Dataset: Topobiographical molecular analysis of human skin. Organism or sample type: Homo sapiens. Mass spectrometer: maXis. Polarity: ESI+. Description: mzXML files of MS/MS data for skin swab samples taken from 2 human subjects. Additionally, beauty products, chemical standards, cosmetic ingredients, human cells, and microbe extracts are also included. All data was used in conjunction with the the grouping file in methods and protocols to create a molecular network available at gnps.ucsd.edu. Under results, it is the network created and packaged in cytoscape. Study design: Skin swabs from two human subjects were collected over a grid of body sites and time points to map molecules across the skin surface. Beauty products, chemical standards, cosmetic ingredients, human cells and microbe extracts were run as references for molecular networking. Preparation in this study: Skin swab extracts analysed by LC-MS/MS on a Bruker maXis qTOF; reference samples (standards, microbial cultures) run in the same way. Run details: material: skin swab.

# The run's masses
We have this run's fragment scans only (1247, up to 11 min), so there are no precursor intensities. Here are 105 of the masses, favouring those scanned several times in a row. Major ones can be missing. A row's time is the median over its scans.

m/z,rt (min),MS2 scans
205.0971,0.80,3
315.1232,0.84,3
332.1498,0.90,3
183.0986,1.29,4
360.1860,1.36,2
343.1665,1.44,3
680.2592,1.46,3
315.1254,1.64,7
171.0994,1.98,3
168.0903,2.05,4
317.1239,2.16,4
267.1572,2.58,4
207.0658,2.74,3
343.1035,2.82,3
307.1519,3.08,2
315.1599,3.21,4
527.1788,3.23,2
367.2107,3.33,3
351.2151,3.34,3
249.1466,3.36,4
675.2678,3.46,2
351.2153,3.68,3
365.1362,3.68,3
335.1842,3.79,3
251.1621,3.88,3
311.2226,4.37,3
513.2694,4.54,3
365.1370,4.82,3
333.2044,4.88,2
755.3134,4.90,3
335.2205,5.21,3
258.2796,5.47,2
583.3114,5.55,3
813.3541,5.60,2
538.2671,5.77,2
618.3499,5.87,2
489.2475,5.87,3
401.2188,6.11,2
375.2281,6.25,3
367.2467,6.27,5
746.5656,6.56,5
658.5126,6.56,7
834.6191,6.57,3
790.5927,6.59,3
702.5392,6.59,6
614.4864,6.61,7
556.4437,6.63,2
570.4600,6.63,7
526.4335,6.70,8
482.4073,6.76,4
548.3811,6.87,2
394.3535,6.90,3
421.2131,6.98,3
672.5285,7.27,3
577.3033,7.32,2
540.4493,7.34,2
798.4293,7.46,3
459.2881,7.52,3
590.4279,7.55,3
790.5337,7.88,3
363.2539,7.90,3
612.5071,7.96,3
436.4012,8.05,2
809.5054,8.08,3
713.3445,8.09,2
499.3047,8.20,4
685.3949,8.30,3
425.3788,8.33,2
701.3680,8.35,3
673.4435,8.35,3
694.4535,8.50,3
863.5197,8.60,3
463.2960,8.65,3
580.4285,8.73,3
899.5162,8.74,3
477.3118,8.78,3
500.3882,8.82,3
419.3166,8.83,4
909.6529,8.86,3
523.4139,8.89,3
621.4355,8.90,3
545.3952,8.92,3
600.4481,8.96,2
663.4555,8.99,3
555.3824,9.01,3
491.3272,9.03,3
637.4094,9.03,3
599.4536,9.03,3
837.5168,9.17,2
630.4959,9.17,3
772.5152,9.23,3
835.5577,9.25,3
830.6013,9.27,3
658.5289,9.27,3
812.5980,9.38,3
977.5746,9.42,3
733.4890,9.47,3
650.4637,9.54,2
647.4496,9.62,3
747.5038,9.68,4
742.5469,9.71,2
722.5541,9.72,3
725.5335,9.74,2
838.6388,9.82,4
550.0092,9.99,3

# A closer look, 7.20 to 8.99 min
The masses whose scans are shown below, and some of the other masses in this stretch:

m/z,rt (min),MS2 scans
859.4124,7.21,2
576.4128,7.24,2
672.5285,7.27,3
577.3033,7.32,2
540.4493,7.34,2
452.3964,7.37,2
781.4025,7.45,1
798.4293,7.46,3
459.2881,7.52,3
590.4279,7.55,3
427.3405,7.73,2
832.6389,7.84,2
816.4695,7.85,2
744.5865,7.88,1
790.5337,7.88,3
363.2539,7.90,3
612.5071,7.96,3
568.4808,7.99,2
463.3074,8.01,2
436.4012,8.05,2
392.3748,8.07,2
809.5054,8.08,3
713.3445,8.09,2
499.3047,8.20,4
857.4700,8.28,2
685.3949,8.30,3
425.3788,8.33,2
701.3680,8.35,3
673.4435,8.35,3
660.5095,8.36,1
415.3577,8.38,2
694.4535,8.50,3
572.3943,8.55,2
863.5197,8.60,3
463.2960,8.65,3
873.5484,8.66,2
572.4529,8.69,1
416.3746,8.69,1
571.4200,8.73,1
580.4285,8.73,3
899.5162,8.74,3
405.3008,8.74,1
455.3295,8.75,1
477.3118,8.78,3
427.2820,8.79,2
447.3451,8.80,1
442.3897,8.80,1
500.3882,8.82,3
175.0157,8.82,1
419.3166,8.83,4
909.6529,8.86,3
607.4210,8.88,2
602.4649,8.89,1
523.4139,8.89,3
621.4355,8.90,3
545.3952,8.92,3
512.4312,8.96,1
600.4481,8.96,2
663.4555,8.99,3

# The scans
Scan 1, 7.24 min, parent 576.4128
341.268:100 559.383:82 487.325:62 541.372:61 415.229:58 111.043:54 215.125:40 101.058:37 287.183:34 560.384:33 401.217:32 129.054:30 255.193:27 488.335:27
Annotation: Ion formula C30H58NO9+; adduct and structure open. Estimated probability 0.94.
Peak assignments:
101.058 C5H9O2+
111.043 C6H7O2+
129.054 C6H9O3+
215.125 C11H19O4+
255.193 C15H27O3+
287.183 C15H27O5+
341.268 C20H37O4+
487.325 C26H47O8+ (loss of C4H11NO)
488.335 C29H46NO5+
541.372 C30H53O8+ (loss of H2O + NH3)
559.383 C30H55O9+ (loss of NH3)

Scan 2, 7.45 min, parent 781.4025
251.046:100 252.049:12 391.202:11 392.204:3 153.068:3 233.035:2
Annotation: Ion formula C44H63O8P2+; adduct and structure open. Estimated probability 1.00.

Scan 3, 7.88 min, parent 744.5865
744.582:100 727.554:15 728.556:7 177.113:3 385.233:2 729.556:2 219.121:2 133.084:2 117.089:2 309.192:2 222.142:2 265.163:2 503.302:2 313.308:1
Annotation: Ion formula C38H82NO12+; adduct and structure open. Estimated probability 0.97.
Peak assignments:
117.089 C6H13O2+
133.084 C6H13O3+
177.113 C8H17O4+
219.121 C10H19O5+
265.163 C12H25O6+
313.308 C20H41O2+
385.233 C24H33O4+
503.302 C22H47O12+
727.554 C38H79O12+ (loss of NH3)
744.582 C38H82NO12+ (precursor)

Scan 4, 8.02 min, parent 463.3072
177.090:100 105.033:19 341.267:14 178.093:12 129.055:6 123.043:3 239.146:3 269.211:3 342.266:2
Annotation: C27H43O6+; most likely C27H42O6 as [M+H]+. No structure assigned. Estimated probability 0.97.
Peak assignments:
105.033 C7H5O+
129.055 C6H9O3+
177.090 C11H13O2+
341.267 C20H37O4+ (loss of C7H6O2)

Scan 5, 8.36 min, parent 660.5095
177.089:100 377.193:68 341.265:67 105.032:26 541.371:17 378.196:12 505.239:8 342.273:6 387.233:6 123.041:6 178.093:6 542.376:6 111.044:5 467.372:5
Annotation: Ion formula probably C36H70NO9+. This scan alone may not settle the call. Estimated probability 0.65.
Peak assignments:
105.032 C7H5O+
111.044 C6H7O2+
177.089 C11H13O2+
341.265 C20H37O4+
387.233 C20H35O7+
467.372 C28H51O5+ (loss of C8H19NO4)

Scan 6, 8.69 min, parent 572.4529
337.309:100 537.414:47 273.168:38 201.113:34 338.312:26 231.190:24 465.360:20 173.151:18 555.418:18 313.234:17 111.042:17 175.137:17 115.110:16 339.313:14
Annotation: Ion formula C32H62NO7+; adduct and structure open. This scan alone may not settle the call. Estimated probability 0.93.
Peak assignments:
111.042 C6H7O2+
115.110 C7H15O+
173.151 C10H21O2+
201.113 C10H17O4+
273.168 C14H25O5+
313.234 C18H33O4+
337.309 C22H41O2+
537.414 C32H57O6+ (loss of H2O + NH3)
555.418 C32H59O7+ (loss of NH3)

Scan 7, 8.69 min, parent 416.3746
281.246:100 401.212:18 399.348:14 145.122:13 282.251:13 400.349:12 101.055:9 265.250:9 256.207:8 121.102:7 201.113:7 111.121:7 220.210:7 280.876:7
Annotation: Ion formula probably C24H50NO4+. Another ion of the same compound would help confirm this. Much of the strong signal is not assigned to this ion.

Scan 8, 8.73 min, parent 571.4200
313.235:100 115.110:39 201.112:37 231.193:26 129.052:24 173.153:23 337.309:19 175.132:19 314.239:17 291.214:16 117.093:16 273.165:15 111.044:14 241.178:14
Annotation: Ion formula probably C32H59O8+. This scan alone may not settle the call. Estimated probability 0.71.
Peak assignments:
111.044 C6H7O2+
115.110 C7H15O+
129.052 C6H9O3+
173.153 C10H21O2+
175.132 C9H19O3+
201.112 C10H17O4+
231.193 C13H27O3+
241.178 C14H25O3+
291.214 C15H31O5+
313.235 C18H33O4+
337.309 C22H41O2+

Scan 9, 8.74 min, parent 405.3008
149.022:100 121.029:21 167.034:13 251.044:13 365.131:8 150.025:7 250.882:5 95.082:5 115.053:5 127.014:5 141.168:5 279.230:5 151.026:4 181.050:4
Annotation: C25H41O4+; most likely C25H40O4 as [M+H]+. No structure assigned. Estimated probability 0.91. Likely class: Benzene and substituted derivatives.
Peak assignments:
115.053 C9H7+
121.029 C7H5O2+
149.022 C8H5O3+
167.034 C8H7O4+
181.050 C9H9O4+
279.230 C18H31O2+ (loss of C7H10O2)
Ranked candidates for C25H40O4 [M+H]+:
8% 2-O-decan-2-yl 1-O-heptyl benzene-1,2-dicarboxylate, CCCCCCCCC(C)OC(=O)c1ccccc1C(=O)OCCCCCCC
4% 1-O-heptyl 2-O-(8-methylnonyl) benzene-1,2-dicarboxylate, CCCCCCCOC(=O)c1ccccc1C(=O)OCCCCCCCC(C)C
88% none of these

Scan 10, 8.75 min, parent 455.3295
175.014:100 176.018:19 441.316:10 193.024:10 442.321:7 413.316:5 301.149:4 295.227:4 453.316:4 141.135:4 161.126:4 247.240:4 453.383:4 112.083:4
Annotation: Ion formula probably C26H48O4P+. Estimated probability 0.79.
Peak assignments:
175.014 C6H8O4P+
413.316 C24H46O3P+ (loss of C2H2O)
Ranked candidates for C26H47O4P [M+H]+:
15% bis(8-methylnonyl) phenyl phosphate, CC(C)CCCCCCCOP(=O)(OCCCCCCCC(C)C)Oc1ccccc1
8% didecyl phenyl phosphate, CCCCCCCCCCOP(=O)(OCCCCCCCCCC)Oc1ccccc1
77% none of these

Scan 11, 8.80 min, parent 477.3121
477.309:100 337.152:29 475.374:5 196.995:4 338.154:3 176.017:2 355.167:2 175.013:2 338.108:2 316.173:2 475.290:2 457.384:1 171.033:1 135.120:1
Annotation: C26H47NaO4P+; most likely C26H47O4P as [M+Na]+. No structure assigned. Estimated probability 0.89.
Peak assignments:
196.995 C6H7NaO4P+
337.152 C16H27NaO4P+ (loss of C10H20)
477.309 C26H47NaO4P+ (precursor)
Ranked candidates for C26H47O4P [M+Na]+:
41% bis(8-methylnonyl) phenyl phosphate, CC(C)CCCCCCCOP(=O)(OCCCCCCCC(C)C)Oc1ccccc1
22% didecyl phenyl phosphate, CCCCCCCCCCOP(=O)(OCCCCCCCCCC)Oc1ccccc1
5% (4-hydroxyphenyl) bis(8-methylnonyl) phosphite, CC(C)CCCCCCCOP(OCCCCCCCC(C)C)Oc1ccc(O)cc1
32% none of these

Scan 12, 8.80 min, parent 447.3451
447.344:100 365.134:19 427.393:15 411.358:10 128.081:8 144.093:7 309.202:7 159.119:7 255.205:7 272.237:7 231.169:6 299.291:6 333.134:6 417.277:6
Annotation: Ion formula C26H48NaO4+; adduct and structure open. Another ion of the same compound would help confirm this.

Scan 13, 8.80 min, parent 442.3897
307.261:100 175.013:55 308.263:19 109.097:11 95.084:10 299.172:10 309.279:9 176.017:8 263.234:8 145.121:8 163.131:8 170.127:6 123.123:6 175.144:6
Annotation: C26H52NO4+; most likely C26H48O4 as [M+NH4]+. No structure assigned. Much of the strong signal is not assigned to this ion.

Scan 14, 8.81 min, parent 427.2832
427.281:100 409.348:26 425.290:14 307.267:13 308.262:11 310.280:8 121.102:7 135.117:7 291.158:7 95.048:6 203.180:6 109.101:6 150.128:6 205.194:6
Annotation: Comes out with scan 9, and the two masses fit one molecule, C25H40O4, as [M+H]+ there and [M+Na]+ here. The ion is then C25H40NaO4+.

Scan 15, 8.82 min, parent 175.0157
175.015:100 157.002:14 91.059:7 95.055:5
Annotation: C6H8O4P+; most likely C6H7O4P as [M+H]+. No structure assigned. This scan alone may not settle the call. Estimated probability 0.78.
Peak assignments:
157.002 C6H6O3P+ (loss of H2O)
175.015 C6H8O4P+ (precursor)
Ranked candidates for C6H7O4P [M+H]+:
35% Phenylphosphoric acid, O=P(O)(O)Oc1ccccc1
21% (3-Hydroxyphenyl)phosphonic acid, O=P(O)(O)c1cccc(O)c1
12% (4-Hydroxyphenyl)phosphonic acid, O=P(O)(O)c1ccc(O)cc1
32% none of these

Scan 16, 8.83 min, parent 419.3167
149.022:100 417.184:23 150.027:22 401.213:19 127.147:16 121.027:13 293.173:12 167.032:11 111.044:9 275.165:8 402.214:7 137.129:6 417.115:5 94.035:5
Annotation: C26H43O4+; most likely C26H42O4 as [M+H]+. No structure assigned. Estimated probability 0.81.
Peak assignments:
111.044 C6H7O2+
121.027 C7H5O2+
127.147 C9H19+
149.022 C8H5O3+
167.032 C8H7O4+
275.165 C17H23O3+ (loss of C9H20O)
293.173 C17H25O4+ (loss of C9H18)

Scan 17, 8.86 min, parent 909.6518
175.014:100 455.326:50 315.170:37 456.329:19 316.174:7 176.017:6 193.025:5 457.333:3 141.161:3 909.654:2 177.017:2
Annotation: Appears at about the same time as scan 11, and the two masses fit one molecule, C26H47O4P, as [M+Na]+ there and [2M+H]+ here. That would make the ion C52H95O8P2+.
Peak assignments:
175.014 C6H8O4P+
193.025 C6H10O5P+
909.654 C52H95O8P2+ (precursor)

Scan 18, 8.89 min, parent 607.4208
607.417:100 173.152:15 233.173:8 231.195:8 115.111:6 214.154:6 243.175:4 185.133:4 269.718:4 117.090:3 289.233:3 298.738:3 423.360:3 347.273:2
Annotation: C33H60NaO8+; most likely C33H60O8 as [M+Na]+. No structure assigned. Another ion of the same compound would help confirm this. Estimated probability 0.73.
Peak assignments:
115.111 C7H15O+
117.090 C6H13O2+
173.152 C10H21O2+
185.133 C14H17+
231.195 C13H27O3+
233.173 C12H25O4+
243.175 C17H23O+
289.233 C16H33O4+
347.273 C19H39O5+
607.417 C33H60NaO8+ (precursor)

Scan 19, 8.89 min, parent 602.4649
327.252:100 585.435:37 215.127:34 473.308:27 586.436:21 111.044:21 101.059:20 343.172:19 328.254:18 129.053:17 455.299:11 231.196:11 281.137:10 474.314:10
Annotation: Elutes with scan 18, and together they fit one molecule, C33H60O8, as [M+Na]+ there and [M+NH4]+ here. The ion is then C33H64NO8+.
Peak assignments:
101.059 C5H9O2+
111.044 C6H7O2+
129.053 C6H9O3+
215.127 C11H19O4+
281.137 C15H21O5+
327.252 C19H35O4+
473.308 C25H45O8+ (loss of C8H19N)
585.435 C33H61O8+ (loss of NH3)

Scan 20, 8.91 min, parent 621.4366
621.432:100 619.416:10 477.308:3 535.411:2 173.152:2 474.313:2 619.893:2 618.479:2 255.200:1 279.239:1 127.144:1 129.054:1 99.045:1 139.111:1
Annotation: Ion formula C34H62NaO8+; adduct and structure open. Another ion of the same compound would help confirm this.

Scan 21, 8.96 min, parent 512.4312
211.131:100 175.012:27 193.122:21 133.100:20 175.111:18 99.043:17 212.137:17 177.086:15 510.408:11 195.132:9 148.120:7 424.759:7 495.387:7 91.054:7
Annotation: Ion formula probably C30H58NO5+. Estimated probability 0.57.
Peak assignments:
91.054 C7H7+
99.043 C5H7O2+
133.100 C10H13+
175.111 C12H15O+
193.122 C12H17O2+
211.131 C12H19O3+

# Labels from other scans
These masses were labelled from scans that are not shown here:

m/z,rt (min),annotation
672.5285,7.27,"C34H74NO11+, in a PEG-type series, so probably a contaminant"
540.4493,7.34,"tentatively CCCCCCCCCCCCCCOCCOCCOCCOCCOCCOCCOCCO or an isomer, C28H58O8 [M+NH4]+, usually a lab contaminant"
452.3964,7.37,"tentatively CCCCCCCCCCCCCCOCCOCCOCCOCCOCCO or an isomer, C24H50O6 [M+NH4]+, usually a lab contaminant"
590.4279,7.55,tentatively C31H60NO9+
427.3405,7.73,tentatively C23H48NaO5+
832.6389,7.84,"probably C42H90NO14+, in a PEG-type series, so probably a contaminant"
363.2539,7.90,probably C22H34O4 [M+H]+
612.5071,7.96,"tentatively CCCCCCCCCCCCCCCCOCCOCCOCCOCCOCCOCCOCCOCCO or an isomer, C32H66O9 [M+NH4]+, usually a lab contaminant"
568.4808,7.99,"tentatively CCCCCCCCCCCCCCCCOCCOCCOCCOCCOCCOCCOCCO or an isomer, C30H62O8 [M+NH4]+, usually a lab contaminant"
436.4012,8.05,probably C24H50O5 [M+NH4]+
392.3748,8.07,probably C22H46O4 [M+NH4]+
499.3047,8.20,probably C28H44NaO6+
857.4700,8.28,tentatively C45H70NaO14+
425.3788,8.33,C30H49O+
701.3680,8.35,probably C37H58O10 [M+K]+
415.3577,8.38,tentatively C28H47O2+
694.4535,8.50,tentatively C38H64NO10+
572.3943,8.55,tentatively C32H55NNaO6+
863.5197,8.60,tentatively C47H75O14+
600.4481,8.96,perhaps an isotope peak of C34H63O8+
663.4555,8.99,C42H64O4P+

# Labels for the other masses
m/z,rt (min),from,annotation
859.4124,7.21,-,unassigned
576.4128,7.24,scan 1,C30H58NO9+
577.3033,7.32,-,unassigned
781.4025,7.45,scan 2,C44H63O8P2+
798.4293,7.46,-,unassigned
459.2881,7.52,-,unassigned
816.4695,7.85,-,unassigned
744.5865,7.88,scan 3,"C38H82NO12+, in a PEG-type series, so probably a contaminant"
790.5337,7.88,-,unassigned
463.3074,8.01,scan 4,probably C27H42O6 [M+H]+
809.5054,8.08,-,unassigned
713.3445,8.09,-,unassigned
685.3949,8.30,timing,probably [M+Na]+ of the molecule that gives 701.3680 (C37H58O10)
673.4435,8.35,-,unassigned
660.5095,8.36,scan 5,tentatively C36H70NO9+
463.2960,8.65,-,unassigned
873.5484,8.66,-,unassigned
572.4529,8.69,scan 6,probably C32H62NO7+
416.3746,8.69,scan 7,tentatively C24H50NO4+ (the spectrum may be mixed)
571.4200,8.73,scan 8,tentatively C32H59O8+
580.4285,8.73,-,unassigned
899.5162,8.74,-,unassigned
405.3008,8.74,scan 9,probably C25H40O4 [M+H]+
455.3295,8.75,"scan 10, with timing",probably [M+H]+ of the molecule that gives 477.3118 (C26H47O4P)
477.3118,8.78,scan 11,probably C26H47O4P [M+Na]+
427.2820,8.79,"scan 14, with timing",probably [M+Na]+ of the molecule that gives 405.3008 (C25H40O4)
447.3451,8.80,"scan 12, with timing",probably [M+Na]+ of the molecule that gives 442.3897 (C26H48O4)
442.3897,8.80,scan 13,probably C26H48O4 [M+NH4]+ (the spectrum may be mixed)
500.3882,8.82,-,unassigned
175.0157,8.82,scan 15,probably C6H7O4P [M+H]+
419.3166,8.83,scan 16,probably C26H42O4 [M+H]+
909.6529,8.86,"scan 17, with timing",probably [2M+H]+ of the molecule that gives 477.3118 (C26H47O4P)
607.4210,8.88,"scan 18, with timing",probably [M+Na]+ of the molecule that gives 602.4649 (C33H60O8)
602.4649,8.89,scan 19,probably C33H60O8 [M+NH4]+
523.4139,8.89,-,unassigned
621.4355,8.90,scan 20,probably C34H62NaO8+
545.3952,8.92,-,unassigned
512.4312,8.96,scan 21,tentatively C30H58NO5+

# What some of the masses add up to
- At 8.35 min, 2 masses probably come from one molecule, C37H58O10: 701.3680 [M+K]+ and 685.3949 [M+Na]+.
- At 8.74 min, 2 masses probably come from one molecule, C25H40O4: 405.3008 [M+H]+ and 427.2820 [M+Na]+.
- At 8.78 min, 3 masses probably come from one molecule, C26H47O4P: 477.3118 [M+Na]+, 455.3295 [M+H]+ and 909.6529 [2M+H]+.
- At 8.80 min, 2 masses probably come from one molecule, C26H48O4: 442.3897 [M+NH4]+ and 447.3451 [M+Na]+.
- At 8.89 min, 2 masses probably come from one molecule, C33H60O8: 602.4649 [M+NH4]+ and 607.4210 [M+Na]+.